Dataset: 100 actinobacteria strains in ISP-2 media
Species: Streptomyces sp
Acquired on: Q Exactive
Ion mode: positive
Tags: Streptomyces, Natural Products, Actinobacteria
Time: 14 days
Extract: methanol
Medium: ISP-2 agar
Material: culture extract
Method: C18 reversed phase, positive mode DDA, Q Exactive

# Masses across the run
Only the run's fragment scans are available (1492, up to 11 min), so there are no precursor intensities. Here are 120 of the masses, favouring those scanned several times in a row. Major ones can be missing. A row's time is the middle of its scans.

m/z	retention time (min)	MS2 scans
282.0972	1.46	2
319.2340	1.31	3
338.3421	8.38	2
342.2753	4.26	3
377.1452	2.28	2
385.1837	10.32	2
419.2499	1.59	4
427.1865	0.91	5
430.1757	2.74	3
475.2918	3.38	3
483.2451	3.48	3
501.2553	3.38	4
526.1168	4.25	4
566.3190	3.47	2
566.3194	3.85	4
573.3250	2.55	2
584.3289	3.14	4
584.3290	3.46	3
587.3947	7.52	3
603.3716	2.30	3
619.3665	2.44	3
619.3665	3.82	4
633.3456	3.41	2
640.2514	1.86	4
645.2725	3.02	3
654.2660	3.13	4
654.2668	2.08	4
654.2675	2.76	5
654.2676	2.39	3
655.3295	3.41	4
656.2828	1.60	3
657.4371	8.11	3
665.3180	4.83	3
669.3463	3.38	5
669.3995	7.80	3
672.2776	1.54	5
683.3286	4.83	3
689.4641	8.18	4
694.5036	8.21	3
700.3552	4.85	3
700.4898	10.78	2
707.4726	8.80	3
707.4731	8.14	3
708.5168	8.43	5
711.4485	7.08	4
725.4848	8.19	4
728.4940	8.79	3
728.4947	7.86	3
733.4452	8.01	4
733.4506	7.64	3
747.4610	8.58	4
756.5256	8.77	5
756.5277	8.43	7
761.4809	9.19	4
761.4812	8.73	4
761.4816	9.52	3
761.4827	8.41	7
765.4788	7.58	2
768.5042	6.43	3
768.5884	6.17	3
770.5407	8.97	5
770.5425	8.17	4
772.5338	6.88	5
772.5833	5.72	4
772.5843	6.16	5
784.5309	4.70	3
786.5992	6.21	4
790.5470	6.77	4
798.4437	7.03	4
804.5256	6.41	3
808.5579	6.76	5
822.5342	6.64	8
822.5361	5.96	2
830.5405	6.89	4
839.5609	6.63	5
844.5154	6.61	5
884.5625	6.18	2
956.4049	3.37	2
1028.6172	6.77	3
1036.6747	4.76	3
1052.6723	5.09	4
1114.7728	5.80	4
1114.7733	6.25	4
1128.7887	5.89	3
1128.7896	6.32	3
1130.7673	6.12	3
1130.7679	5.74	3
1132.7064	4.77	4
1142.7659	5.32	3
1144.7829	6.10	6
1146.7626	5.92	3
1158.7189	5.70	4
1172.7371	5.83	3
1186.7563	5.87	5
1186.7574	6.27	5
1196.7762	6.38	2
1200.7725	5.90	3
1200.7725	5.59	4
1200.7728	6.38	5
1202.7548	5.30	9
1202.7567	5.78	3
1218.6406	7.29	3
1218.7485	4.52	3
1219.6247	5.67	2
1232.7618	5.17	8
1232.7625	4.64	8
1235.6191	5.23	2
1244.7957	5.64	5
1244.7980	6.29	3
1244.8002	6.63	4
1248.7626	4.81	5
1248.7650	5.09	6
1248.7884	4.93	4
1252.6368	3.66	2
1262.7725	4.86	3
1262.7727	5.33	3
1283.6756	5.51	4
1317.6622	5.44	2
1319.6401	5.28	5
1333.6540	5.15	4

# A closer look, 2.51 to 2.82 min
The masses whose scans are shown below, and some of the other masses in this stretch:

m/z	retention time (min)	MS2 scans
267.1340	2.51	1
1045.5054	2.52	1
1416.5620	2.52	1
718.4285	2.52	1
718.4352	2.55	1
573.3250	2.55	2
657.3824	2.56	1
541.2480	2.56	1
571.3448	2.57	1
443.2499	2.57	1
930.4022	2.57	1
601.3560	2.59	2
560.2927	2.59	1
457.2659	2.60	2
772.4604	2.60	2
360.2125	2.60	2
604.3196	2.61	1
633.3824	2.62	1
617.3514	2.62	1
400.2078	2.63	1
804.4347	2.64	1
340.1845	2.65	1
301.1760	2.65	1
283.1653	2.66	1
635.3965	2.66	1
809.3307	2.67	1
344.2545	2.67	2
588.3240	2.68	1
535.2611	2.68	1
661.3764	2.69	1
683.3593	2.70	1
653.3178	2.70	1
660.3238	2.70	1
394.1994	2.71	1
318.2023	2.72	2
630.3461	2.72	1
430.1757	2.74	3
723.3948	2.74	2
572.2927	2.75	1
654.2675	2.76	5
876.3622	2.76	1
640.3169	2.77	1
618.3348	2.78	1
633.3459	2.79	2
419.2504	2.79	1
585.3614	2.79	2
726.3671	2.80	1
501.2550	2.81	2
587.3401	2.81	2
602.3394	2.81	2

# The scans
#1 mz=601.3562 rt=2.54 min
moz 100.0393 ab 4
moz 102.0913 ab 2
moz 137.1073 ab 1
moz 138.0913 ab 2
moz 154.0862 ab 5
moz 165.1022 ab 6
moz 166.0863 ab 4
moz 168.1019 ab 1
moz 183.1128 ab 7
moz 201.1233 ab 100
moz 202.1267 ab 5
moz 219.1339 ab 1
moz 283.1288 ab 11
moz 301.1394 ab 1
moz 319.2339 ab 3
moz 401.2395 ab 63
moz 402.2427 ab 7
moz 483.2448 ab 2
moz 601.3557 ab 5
[M+H]+ of deferrioxamine E (C27H48N6O9); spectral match. O=C1CCC(=O)N(O)CCCCCNC(=O)CCC(=O)N(O)CCCCCNC(=O)CCC(=O)N(O)CCCCCN1 A positional isomer or stereoisomer could give the same spectrum.
Peaks: 601.3557 precursor; 483.2448 C22H35N4O8+; 401.2395 C18H33N4O6+; 319.2339 C14H31N4O4+; 301.1394 C13H21N2O6+; 283.1288 C13H19N2O5+; 219.1339 C9H19N2O4+; 201.1233 C9H17N2O3+; 183.1128 C9H15N2O2+; 168.1019 C9H14NO2+; 166.0863 C9H12NO2+; 165.1022 C9H13N2O+; 154.0862 C8H12NO2+; 138.0913 C8H12NO+; 102.0913 C5H12NO+; 100.0393 C4H6NO2+

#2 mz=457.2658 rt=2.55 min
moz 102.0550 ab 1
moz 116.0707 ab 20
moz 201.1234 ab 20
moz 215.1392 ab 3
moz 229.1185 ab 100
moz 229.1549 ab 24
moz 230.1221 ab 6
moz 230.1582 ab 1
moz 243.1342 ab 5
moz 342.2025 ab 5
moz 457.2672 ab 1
Ion C21H37N4O7+, likely [M+H]+ of C21H36N4O7; structure open.
Peaks: 457.2672 precursor; 342.2025 C16H28N3O5+; 243.1342 C11H19N2O4+; 229.1549 C11H21N2O3+; 229.1185 C10H17N2O4+; 201.1234 C9H17N2O3+; 116.0707 C5H10NO2+

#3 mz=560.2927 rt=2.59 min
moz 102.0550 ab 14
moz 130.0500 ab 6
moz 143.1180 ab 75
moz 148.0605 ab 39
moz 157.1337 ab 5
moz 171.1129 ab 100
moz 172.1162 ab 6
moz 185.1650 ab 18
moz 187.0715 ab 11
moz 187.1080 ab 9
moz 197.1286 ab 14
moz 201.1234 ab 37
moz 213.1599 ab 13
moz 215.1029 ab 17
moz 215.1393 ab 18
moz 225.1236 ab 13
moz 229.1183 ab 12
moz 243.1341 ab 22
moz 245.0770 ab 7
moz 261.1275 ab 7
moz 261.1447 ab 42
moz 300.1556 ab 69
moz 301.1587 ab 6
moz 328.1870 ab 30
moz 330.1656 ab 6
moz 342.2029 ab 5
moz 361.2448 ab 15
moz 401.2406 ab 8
Ion formula probably C24H42N5O10+.
Peaks: 401.2406 C18H33N4O6+; 361.2448 C16H33N4O5+; 342.2029 C16H28N3O5+; 330.1656 C14H24N3O6+; 328.1870 C15H26N3O5+; 300.1556 C13H22N3O5+; 261.1447 C11H21N2O5+; 261.1275 C19H17O+; 245.0770 C9H13N2O6+; 243.1341 C11H19N2O4+; 229.1183 C10H17N2O4+; 225.1236 C11H17N2O3+; 215.1393 C10H19N2O3+; 215.1029 C9H15N2O4+; 213.1599 C11H21N2O2+; 201.1234 C9H17N2O3+; 197.1286 C10H17N2O2+; 187.1080 C8H15N2O3+; 187.0715 C7H11N2O4+; 185.1650 C10H21N2O+; 171.1129 C8H15N2O2+; 157.1337 C8H17N2O+; 148.0605 C5H10NO4+; 143.1180 C7H15N2O+; 130.0500 C5H8NO3+; 102.0550 C4H8NO2+

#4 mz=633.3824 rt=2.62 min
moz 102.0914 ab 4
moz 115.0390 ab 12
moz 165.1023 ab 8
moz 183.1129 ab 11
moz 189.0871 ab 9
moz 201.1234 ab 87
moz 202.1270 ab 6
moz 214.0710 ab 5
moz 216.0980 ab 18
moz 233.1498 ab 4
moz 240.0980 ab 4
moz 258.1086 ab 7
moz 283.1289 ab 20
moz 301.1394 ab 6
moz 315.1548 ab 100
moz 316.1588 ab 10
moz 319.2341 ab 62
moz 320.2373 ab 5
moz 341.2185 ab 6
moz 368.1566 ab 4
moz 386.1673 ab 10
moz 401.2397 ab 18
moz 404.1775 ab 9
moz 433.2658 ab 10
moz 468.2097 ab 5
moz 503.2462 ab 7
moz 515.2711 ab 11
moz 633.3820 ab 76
Ion C28H53N6O10+, likely [M+H]+ of C28H52N6O10; structure open. Class: Fatty Acyls.
Peaks: 633.3820 precursor; 515.2711 C23H39N4O9+; 503.2462 C20H35N6O9+; 433.2658 C19H37N4O7+; 404.1775 C15H26N5O8+; 401.2397 C18H33N4O6+; 386.1673 C15H24N5O7+; 341.2185 C16H29N4O4+; 319.2341 C14H31N4O4+; 315.1548 C14H23N2O6+; 301.1394 C13H21N2O6+; 283.1289 C13H19N2O5+; 258.1086 C10H16N3O5+; 233.1498 C10H21N2O4+; 216.0980 C8H14N3O4+; 214.0710 C9H12NO5+; 201.1234 C9H17N2O3+; 189.0871 C7H13N2O4+; 183.1129 C9H15N2O2+; 165.1023 C9H13N2O+; 115.0390 C5H7O3+; 102.0914 C5H12NO+

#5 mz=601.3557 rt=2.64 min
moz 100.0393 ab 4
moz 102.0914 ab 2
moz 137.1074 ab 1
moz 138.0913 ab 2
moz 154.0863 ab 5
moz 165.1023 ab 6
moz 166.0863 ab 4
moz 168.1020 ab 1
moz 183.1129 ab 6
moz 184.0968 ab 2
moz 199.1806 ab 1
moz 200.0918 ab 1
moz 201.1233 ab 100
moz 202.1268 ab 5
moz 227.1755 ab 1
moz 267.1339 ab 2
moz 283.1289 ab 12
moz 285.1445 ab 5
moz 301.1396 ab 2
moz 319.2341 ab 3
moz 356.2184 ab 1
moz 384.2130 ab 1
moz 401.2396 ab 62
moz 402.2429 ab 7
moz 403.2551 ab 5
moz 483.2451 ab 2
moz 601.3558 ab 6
Level 2: deferrioxamine E | C27H48N6O9 | [M+H]+ | O=C1CCC(=O)N(O)CCCCCNC(=O)CCC(=O)N(O)CCCCCNC(=O)CCC(=O)N(O)CCCCCN1.
Peaks: 601.3558 precursor; 401.2396 C18H33N4O6+; 319.2341 C14H31N4O4+; 301.1396 C13H21N2O6+; 283.1289 C13H19N2O5+; 201.1233 C9H17N2O3+; 184.0968 C9H14NO3+; 183.1129 C9H15N2O2+; 168.1020 C9H14NO2+; 166.0863 C9H12NO2+; 165.1023 C9H13N2O+; 154.0863 C8H12NO2+; 138.0913 C8H12NO+; 102.0914 C5H12NO+; 100.0393 C4H6NO2+

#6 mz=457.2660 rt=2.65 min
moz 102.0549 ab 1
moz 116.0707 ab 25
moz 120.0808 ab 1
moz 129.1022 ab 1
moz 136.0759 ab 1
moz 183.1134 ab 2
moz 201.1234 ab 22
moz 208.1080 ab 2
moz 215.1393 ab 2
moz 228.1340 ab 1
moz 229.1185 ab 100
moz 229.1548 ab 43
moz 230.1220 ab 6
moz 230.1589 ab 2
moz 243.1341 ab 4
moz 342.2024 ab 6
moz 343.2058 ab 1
Ion C21H37N4O7+, likely [M+H]+ of C21H36N4O7; structure open.
Peaks: 342.2024 C16H28N3O5+; 243.1341 C11H19N2O4+; 229.1548 C11H21N2O3+; 229.1185 C10H17N2O4+; 201.1234 C9H17N2O3+; 116.0707 C5H10NO2+

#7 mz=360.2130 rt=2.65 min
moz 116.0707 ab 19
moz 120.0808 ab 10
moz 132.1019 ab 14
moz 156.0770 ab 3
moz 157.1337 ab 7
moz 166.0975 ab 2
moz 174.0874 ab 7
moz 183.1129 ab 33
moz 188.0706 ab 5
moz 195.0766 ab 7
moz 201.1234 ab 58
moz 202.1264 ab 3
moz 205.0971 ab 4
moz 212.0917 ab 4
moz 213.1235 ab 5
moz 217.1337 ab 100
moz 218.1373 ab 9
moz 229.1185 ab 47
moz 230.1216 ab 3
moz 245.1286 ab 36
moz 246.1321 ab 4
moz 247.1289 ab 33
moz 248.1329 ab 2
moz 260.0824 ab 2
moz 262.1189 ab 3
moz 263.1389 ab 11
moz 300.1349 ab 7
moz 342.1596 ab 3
Ion C16H30N3O6+, likely [M+H]+ of C16H29N3O6; structure open.
Peaks: 263.1389 C14H19N2O3+; 247.1289 C10H19N2O5+; 245.1286 C14H17N2O2+; 229.1185 C10H17N2O4+; 217.1337 C13H17N2O+; 213.1235 C10H17N2O3+; 201.1234 C9H17N2O3+; 195.0766 C9H11N2O3+; 188.0706 C11H10NO2+; 183.1129 C9H15N2O2+; 174.0874 C6H12N3O3+; 157.1337 C8H17N2O+; 132.1019 C6H14NO2+; 120.0808 C8H10N+; 116.0707 C5H10NO2+

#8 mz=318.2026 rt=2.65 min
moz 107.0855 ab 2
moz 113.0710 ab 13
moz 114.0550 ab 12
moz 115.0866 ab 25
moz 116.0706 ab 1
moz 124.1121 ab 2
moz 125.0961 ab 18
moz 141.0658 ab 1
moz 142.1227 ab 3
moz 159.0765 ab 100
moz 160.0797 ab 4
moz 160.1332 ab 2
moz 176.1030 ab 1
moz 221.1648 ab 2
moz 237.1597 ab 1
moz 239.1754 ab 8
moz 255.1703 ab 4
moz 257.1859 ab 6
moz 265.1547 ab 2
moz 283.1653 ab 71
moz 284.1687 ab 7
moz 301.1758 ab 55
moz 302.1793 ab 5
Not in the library, but it fragments like 3-hydroxydecenoyl citrulline (CCCCCCCC(O)CC(=O)NC(CCCNC(N)=O)C(=O)O) offset by -28.0313 = -C2H4. Formula C14H27N3O5, [M+H]+. Reads as C2H4 fewer (chain two carbons shorter). The formula is firmer than the structure.
Peaks: 301.1758 C14H25N2O5+ (loss of NH3); 283.1653 C14H23N2O4+ (loss of H2O + NH3); 265.1547 C14H21N2O3+ (loss of 2 H2O + NH3); 257.1859 C13H25N2O3+ (loss of CH3NO2); 255.1703 C13H23N2O3+ (loss of CH5NO2); 239.1754 C13H23N2O2+ (loss of CH5NO3); 237.1597 C13H21N2O2+; 221.1648 C13H21N2O+; 176.1030 C6H14N3O3+; 160.1332 C8H18NO2+; 159.0765 C6H11N2O3+; 142.1227 C8H16NO+; 141.0658 C6H9N2O2+; 125.0961 C8H13O+; 124.1121 C8H14N+; 116.0706 C5H10NO2+; 115.0866 C5H11N2O+; 114.0550 C5H8NO2+; 113.0710 C5H9N2O+; 107.0855 C8H11+

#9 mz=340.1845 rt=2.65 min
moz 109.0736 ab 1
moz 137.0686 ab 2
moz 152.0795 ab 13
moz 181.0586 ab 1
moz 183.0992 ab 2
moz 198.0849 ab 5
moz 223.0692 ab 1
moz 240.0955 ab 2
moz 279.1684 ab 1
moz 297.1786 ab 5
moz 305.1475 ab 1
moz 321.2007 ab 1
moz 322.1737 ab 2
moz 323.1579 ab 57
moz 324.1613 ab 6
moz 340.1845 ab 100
Elutes with scan 8, and together they fit one molecule, C14H27N3O5, as [M+H]+ there and [M+Na]+ here. The ion is then C14H27N3NaO5+.
Peaks: 340.1845 precursor; 323.1579 C14H24N2NaO5+ (loss of NH3); 322.1737 C14H25N3NaO4+ (loss of H2O); 297.1786 C13H26N2NaO4+ (loss of HNCO); 279.1684 C13H24N2NaO3+ (loss of CH3NO2); 240.0955 C8H15N3NaO4+; 223.0692 C8H12N2NaO4+; 198.0849 C6H13N3NaO3+; 183.0992 C8H16NaO3+; 181.0586 C6H10N2NaO3+; 152.0795 C5H11N3NaO+; 137.0686 C5H10N2NaO+; 109.0736 C4H10N2Na+

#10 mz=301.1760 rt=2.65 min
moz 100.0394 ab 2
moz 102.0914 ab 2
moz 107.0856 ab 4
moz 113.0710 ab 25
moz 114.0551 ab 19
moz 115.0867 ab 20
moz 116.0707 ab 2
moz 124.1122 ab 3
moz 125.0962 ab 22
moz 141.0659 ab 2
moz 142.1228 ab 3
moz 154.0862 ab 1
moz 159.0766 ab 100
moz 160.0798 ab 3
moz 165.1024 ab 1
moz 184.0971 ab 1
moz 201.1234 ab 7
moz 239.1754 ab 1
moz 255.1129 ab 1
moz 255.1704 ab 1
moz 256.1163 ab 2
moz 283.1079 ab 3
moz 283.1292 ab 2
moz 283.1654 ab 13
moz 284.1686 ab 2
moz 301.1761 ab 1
Comes out with scan 8, and together they fit one molecule, C14H27N3O5, as [M+H]+ there and [M+H-NH3]+ here. So this ion is probably C14H25N2O5+.
Peaks: 301.1761 precursor; 283.1654 C14H23N2O4+ (loss of H2O); 201.1234 C9H17N2O3+; 159.0766 C6H11N2O3+; 125.0962 C8H13O+; 115.0867 C5H11N2O+; 114.0551 C5H8NO2+; 113.0710 C5H9N2O+; 107.0856 C8H11+

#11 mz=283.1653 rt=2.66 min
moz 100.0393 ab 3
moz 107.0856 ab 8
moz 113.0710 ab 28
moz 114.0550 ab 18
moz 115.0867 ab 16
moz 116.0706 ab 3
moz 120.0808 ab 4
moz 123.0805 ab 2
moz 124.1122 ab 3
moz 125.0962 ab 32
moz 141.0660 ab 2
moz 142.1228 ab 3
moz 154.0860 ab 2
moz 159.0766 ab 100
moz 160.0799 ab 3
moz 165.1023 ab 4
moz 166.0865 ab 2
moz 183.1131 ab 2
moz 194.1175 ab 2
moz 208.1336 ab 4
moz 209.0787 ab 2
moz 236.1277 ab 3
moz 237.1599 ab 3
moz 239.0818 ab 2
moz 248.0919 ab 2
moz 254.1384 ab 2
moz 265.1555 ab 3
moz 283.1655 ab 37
The ion is C14H23N2O4+. Class: Carboxylic acids and derivatives.
Peaks: 283.1655 precursor; 165.1023 C9H13N2O+; 159.0766 C6H11N2O3+; 125.0962 C8H13O+; 115.0867 C5H11N2O+; 114.0550 C5H8NO2+; 113.0710 C5H9N2O+; 107.0856 C8H11+

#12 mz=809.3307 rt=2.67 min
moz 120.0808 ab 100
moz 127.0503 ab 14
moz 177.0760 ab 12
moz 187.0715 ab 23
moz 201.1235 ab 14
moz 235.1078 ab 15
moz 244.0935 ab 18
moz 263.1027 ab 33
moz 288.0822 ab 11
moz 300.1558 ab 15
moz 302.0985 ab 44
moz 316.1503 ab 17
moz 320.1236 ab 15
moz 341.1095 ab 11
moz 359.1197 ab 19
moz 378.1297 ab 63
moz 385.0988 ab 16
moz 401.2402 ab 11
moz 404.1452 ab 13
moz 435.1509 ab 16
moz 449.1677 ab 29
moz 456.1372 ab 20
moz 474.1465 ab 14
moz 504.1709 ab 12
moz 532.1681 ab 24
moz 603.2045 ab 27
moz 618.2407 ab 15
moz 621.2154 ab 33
By mass alone: 127.0503 C5H7N2O2+, 120.0808 C8H10N+. Often a marker: 120.0808 (phenylalanine immonium); isomers are possible.

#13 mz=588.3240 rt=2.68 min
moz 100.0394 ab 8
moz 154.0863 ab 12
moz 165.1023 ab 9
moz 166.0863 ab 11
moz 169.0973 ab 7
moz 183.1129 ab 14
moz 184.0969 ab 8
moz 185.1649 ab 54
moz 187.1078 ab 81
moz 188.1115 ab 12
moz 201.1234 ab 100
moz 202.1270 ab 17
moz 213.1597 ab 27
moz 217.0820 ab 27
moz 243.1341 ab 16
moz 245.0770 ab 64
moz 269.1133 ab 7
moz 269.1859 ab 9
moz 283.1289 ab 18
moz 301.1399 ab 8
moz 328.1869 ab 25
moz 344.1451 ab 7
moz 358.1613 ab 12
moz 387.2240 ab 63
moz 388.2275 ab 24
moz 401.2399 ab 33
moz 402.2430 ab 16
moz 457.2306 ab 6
Ion C26H46N5O10+, likely [M+H]+ of C26H45N5O10; structure open.
Peaks: 457.2306 C20H33N4O8+; 401.2399 C18H33N4O6+; 387.2240 C17H31N4O6+; 358.1613 C15H24N3O7+; 344.1451 C14H22N3O7+; 328.1869 C15H26N3O5+; 301.1399 C13H21N2O6+; 283.1289 C13H19N2O5+; 269.1859 C14H25N2O3+; 269.1133 C12H17N2O5+; 245.0770 C9H13N2O6+; 243.1341 C11H19N2O4+; 217.0820 C8H13N2O5+; 213.1597 C11H21N2O2+; 201.1234 C9H17N2O3+; 187.1078 C8H15N2O3+; 185.1649 C10H21N2O+; 184.0969 C9H14NO3+; 183.1129 C9H15N2O2+; 169.0973 C8H13N2O2+; 166.0863 C9H12NO2+; 165.1023 C9H13N2O+; 154.0863 C8H12NO2+; 100.0394 C4H6NO2+

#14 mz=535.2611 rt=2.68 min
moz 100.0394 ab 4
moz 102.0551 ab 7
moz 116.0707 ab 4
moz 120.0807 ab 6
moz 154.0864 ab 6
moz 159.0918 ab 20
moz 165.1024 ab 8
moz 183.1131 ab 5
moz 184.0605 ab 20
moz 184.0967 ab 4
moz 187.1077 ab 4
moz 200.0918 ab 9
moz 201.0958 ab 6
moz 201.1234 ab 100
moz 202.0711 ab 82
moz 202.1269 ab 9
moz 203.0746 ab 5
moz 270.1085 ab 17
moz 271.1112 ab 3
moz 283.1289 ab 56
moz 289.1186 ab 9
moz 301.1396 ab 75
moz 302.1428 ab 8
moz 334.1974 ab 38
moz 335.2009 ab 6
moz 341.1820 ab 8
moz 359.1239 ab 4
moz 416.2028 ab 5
By mass alone: 165.1024 C9H13N2O+, 159.0918 C10H11N2+, 154.0864 C8H12NO2+, 120.0807 C8H10N+, 102.0551 C4H8NO2+. Often a marker: 159.0918 (tryptophan immonium); isomers are possible.

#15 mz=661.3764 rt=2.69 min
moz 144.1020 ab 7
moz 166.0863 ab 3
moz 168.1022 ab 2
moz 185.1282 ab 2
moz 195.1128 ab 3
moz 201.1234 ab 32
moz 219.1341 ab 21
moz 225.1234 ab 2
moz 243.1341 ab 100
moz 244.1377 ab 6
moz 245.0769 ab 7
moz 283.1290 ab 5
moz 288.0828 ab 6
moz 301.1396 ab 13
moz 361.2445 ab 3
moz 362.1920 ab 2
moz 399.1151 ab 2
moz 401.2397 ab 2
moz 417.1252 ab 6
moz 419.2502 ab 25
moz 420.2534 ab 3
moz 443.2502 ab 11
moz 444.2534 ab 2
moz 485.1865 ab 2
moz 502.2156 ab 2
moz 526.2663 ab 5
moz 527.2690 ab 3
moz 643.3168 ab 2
Tentatively N-Succinyldesferrioxamine B, CC(=O)N(O)CCCCCNC(=O)CCC(=O)N(O)CCCCCNC(=O)CCC(=O)N(O)CCCCCNC(=O)CCC(=O)O (C29H52N6O11, [M+H]+). Class: Fatty Acyls.
Structure candidates for C29H52N6O11 [M+H]+, most likely first: N-Succinyldesferrioxamine B, CC(=O)N(O)CCCCCNC(=O)CCC(=O)N(O)CCCCCNC(=O)CCC(=O)N(O)CCCCCNC(=O)CCC(=O)O 0.50; not listed 0.50
Peaks: 526.2663 C26H40NO10+; 419.2502 C18H35N4O7+; 417.1252 C15H21N4O10+; 301.1396 C13H21N2O6+; 288.0828 C10H14N3O7+; 283.1290 C13H19N2O5+; 245.0769 C9H13N2O6+; 243.1341 C11H19N2O4+; 219.1341 C9H19N2O4+; 201.1234 C9H17N2O3+; 144.1020 C7H14NO2+

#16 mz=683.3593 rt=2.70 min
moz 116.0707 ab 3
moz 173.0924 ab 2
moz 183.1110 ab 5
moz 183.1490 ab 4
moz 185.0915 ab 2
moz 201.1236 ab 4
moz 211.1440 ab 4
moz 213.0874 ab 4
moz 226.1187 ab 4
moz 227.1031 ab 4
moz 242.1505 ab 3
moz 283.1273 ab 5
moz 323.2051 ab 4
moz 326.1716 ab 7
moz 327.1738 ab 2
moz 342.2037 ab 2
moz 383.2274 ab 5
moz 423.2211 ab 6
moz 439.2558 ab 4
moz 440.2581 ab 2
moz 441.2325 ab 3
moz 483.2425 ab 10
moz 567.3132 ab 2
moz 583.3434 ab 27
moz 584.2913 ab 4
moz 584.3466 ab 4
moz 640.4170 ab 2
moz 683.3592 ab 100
Elutes with scan 15, and the two masses fit one molecule, C29H52N6O11, as [M+H]+ there and [M+Na]+ here. The ion is then C29H52N6NaO11+.
Structure candidates for C29H52N6O11 [M+Na]+, most likely first: N-Succinyldesferrioxamine B, CC(=O)N(O)CCCCCNC(=O)CCC(=O)N(O)CCCCCNC(=O)CCC(=O)N(O)CCCCCNC(=O)CCC(=O)O 0.28; Fulvivirgamide B2, CC(=O)NCCCCCN(O)C(=O)CCC(=O)NCCCCCN(O)C(=O)CCC(=O)NCCCCCN(O)C(=O)CCC(=O)O 0.24; not listed 0.48
Peaks: 683.3592 precursor; 583.3434 C25H48N6NaO8+; 342.2037 C19H29NNaO3+; 326.1716 C15H24N3O5+; 323.2051 C14H28N4NaO3+; 242.1505 C11H20N3O3+; 227.1031 C10H15N2O4+; 226.1187 C10H16N3O3+; 213.0874 C9H13N2O4+; 211.1440 C11H19N2O2+; 201.1236 C9H17N2O3+; 185.0915 C8H13N2O3+; 183.1490 C10H19N2O+; 183.1110 C7H16N2NaO2+; 173.0924 C7H13N2O3+; 116.0707 C5H10NO2+

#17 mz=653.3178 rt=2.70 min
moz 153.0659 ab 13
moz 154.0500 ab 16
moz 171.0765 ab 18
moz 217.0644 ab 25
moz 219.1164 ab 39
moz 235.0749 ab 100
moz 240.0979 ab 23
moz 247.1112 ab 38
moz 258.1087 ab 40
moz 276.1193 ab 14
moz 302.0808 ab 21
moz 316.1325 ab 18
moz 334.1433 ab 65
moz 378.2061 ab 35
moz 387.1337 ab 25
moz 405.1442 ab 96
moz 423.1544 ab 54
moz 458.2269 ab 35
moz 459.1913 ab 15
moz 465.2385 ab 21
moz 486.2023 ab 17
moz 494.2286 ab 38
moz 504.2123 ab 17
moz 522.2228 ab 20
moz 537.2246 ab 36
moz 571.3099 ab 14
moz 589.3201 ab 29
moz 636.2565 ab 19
By mass alone: 171.0765 C7H11N2O3+, 154.0500 C7H8NO3+, 153.0659 C7H9N2O2+.

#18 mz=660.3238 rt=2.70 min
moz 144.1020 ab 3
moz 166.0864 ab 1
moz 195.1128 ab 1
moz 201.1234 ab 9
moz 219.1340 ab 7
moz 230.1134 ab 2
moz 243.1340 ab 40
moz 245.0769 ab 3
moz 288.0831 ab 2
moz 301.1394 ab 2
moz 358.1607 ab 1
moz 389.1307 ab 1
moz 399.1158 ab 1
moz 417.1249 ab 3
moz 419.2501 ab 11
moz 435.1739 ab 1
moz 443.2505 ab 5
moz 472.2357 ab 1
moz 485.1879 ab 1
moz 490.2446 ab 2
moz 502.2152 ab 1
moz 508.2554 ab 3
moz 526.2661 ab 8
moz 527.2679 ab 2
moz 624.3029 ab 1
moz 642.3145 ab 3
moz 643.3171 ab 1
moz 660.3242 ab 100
By mass alone: 144.1020 C7H14NO2+.

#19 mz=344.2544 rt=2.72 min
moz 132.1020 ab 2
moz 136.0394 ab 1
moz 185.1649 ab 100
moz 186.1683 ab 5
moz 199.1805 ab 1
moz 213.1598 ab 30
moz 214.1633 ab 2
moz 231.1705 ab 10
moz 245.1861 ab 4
Tentatively Ile-Val-Leu, CCC(C)C(N)C(=O)NC(C(=O)NC(CC(C)C)C(=O)O)C(C)C or a related isomer (C17H33N3O4, [M+H]+). Class: Polypeptides.
Peaks: 245.1861 C12H25N2O3+ (loss of C5H9NO); 231.1705 C11H23N2O3+; 213.1598 C11H21N2O2+; 185.1649 C10H21N2O+

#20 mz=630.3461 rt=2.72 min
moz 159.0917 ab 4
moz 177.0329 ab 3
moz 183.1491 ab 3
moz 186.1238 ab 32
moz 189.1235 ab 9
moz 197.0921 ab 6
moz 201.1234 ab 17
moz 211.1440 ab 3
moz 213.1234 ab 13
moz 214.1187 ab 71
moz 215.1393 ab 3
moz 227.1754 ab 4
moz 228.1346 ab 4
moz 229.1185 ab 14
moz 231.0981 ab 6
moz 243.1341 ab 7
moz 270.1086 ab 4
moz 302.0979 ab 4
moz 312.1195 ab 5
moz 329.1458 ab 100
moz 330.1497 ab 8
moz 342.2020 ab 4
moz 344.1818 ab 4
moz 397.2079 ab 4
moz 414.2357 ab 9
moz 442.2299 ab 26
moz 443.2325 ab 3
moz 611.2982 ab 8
Ion formula probably C27H48N7O10+.
Structure candidates for C27H47N7O10 [M+H]+, most likely first: CC(C)CC(NC(=O)C(CC(=O)O)NC(=O)C(CC(N)=O)NC(=O)C(NC(=O)C(NC(=O)C(C)N)C(C)C)C(C)C)C(=O)O 0.16; CCC(C)C(N)C(=O)NC(C(=O)NC(CC(N)=O)C(=O)NC(CC(=O)O)C(=O)NC(C(=O)NCC(=O)O)C(C)CC)C(C)C (in silico) 0.10; not listed 0.74
Peaks: 442.2299 C19H32N5O7+; 414.2357 C18H32N5O6+; 344.1818 C15H26N3O6+; 342.2020 C16H28N3O5+; 329.1458 C13H21N4O6+; 312.1195 C13H18N3O6+; 243.1341 C11H19N2O4+; 229.1185 C10H17N2O4+; 214.1187 C9H16N3O3+; 213.1234 C10H17N2O3+; 201.1234 C9H17N2O3+; 197.0921 C9H13N2O3+; 189.1235 C8H17N2O3+; 186.1238 C8H16N3O2+

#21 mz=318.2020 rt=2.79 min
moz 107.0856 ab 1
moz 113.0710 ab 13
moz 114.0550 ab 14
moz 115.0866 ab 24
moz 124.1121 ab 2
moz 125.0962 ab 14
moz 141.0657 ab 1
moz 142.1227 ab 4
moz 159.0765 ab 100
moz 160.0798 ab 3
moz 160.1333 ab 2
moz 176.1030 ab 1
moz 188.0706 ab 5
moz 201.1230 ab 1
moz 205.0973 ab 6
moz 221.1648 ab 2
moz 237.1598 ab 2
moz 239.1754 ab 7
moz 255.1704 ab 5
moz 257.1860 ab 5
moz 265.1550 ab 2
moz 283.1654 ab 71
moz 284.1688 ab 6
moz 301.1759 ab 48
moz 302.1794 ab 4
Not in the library, but it fragments like 3-hydroxybutyroyl citrulline (CC(O)CC(=O)NC(CCCNC(N)=O)C(=O)O) offset by +56.0626 = +C4H8. Ion C14H28N3O5+, neutral C14H27N3O5. The link is tentative.
Peaks: 301.1759 C14H25N2O5+ (loss of NH3); 283.1654 C14H23N2O4+ (loss of H2O + NH3); 257.1860 C13H25N2O3+ (loss of CH3NO2); 255.1704 C13H23N2O3+ (loss of CH5NO2); 239.1754 C13H23N2O2+ (loss of CH5NO3); 221.1648 C13H21N2O+; 201.1230 C9H17N2O3+; 176.1030 C6H14N3O3+; 160.1333 C8H18NO2+; 159.0765 C6H11N2O3+; 142.1227 C8H16NO+; 141.0657 C6H9N2O2+; 125.0962 C8H13O+; 115.0866 C5H11N2O+; 114.0550 C5H8NO2+; 113.0710 C5H9N2O+

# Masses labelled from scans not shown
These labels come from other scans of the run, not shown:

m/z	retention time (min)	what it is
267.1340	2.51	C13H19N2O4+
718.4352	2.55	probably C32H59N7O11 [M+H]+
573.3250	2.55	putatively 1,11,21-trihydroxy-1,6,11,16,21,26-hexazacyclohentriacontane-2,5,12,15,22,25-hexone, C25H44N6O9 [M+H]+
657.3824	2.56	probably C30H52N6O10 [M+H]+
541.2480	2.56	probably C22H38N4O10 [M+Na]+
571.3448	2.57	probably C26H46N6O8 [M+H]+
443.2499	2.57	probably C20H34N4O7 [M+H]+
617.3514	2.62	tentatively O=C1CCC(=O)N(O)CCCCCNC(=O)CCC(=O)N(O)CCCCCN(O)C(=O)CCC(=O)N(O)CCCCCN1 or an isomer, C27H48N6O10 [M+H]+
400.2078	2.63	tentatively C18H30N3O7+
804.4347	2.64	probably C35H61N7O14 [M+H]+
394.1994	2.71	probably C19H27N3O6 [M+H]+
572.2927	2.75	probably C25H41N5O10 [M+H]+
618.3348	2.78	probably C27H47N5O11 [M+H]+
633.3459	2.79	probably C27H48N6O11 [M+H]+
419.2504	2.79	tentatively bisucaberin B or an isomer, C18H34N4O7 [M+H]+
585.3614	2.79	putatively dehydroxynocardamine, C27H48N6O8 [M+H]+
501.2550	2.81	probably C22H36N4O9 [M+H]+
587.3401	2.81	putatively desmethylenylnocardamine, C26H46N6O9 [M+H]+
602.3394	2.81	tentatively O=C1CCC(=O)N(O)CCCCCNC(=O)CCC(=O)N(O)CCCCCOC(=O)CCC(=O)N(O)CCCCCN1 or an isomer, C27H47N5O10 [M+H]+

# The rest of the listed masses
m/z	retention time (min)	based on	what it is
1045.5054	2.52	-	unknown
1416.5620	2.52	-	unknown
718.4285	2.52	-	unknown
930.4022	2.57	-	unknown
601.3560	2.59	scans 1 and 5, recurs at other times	putatively deferrioxamine E, C27H48N6O9 [M+H]+ (perhaps background, or a peak's tail)
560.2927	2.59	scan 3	tentatively C24H42N5O10+
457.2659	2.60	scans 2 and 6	probably C21H36N4O7 [M+H]+
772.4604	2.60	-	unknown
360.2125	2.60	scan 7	probably C16H29N3O6 [M+H]+
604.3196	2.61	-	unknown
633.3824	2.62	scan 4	probably C28H52N6O10 [M+H]+
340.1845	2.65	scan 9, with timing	probably [M+Na]+ of the molecule that gives 318.2023 (C14H27N3O5)
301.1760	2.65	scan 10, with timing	probably [M+H-NH3]+ of the molecule that gives 318.2023 (C14H27N3O5)
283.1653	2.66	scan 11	C14H23N2O4+
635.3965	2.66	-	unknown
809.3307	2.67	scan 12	unknown
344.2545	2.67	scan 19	tentatively Ile-Val-Leu or an isomer, C17H33N3O4 [M+H]+
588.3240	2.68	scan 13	probably C26H45N5O10 [M+H]+
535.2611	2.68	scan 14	unknown
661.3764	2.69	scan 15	tentatively N-Succinyldesferrioxamine B, C29H52N6O11 [M+H]+
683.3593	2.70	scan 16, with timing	probably [M+Na]+ of the molecule that gives 661.3764 (tentatively N-Succinyldesferrioxamine B)
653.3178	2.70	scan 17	unknown
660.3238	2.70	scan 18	unknown
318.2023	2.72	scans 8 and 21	probably C14H27N3O5 [M+H]+
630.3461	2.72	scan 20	tentatively C27H48N7O10+
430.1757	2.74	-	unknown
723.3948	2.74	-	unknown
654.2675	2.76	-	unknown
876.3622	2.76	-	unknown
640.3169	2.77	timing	probably [M+Na]+ of the molecule that gives 618.3348 (C27H47N5O11)
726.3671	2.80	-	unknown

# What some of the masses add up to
- At 2.69 min, 2 masses probably come from one molecule, tentatively N-Succinyldesferrioxamine B (C29H52N6O11): 661.3764 [M+H]+ and 683.3593 [M+Na]+.
- At 2.72 min, 3 masses probably come from one molecule, C14H27N3O5: 318.2023 [M+H]+, 340.1845 [M+Na]+ and 301.1760 [M+H-NH3]+.
- At 2.78 min, 2 masses probably come from one molecule, C27H47N5O11: 618.3348 [M+H]+ and 640.3169 [M+Na]+.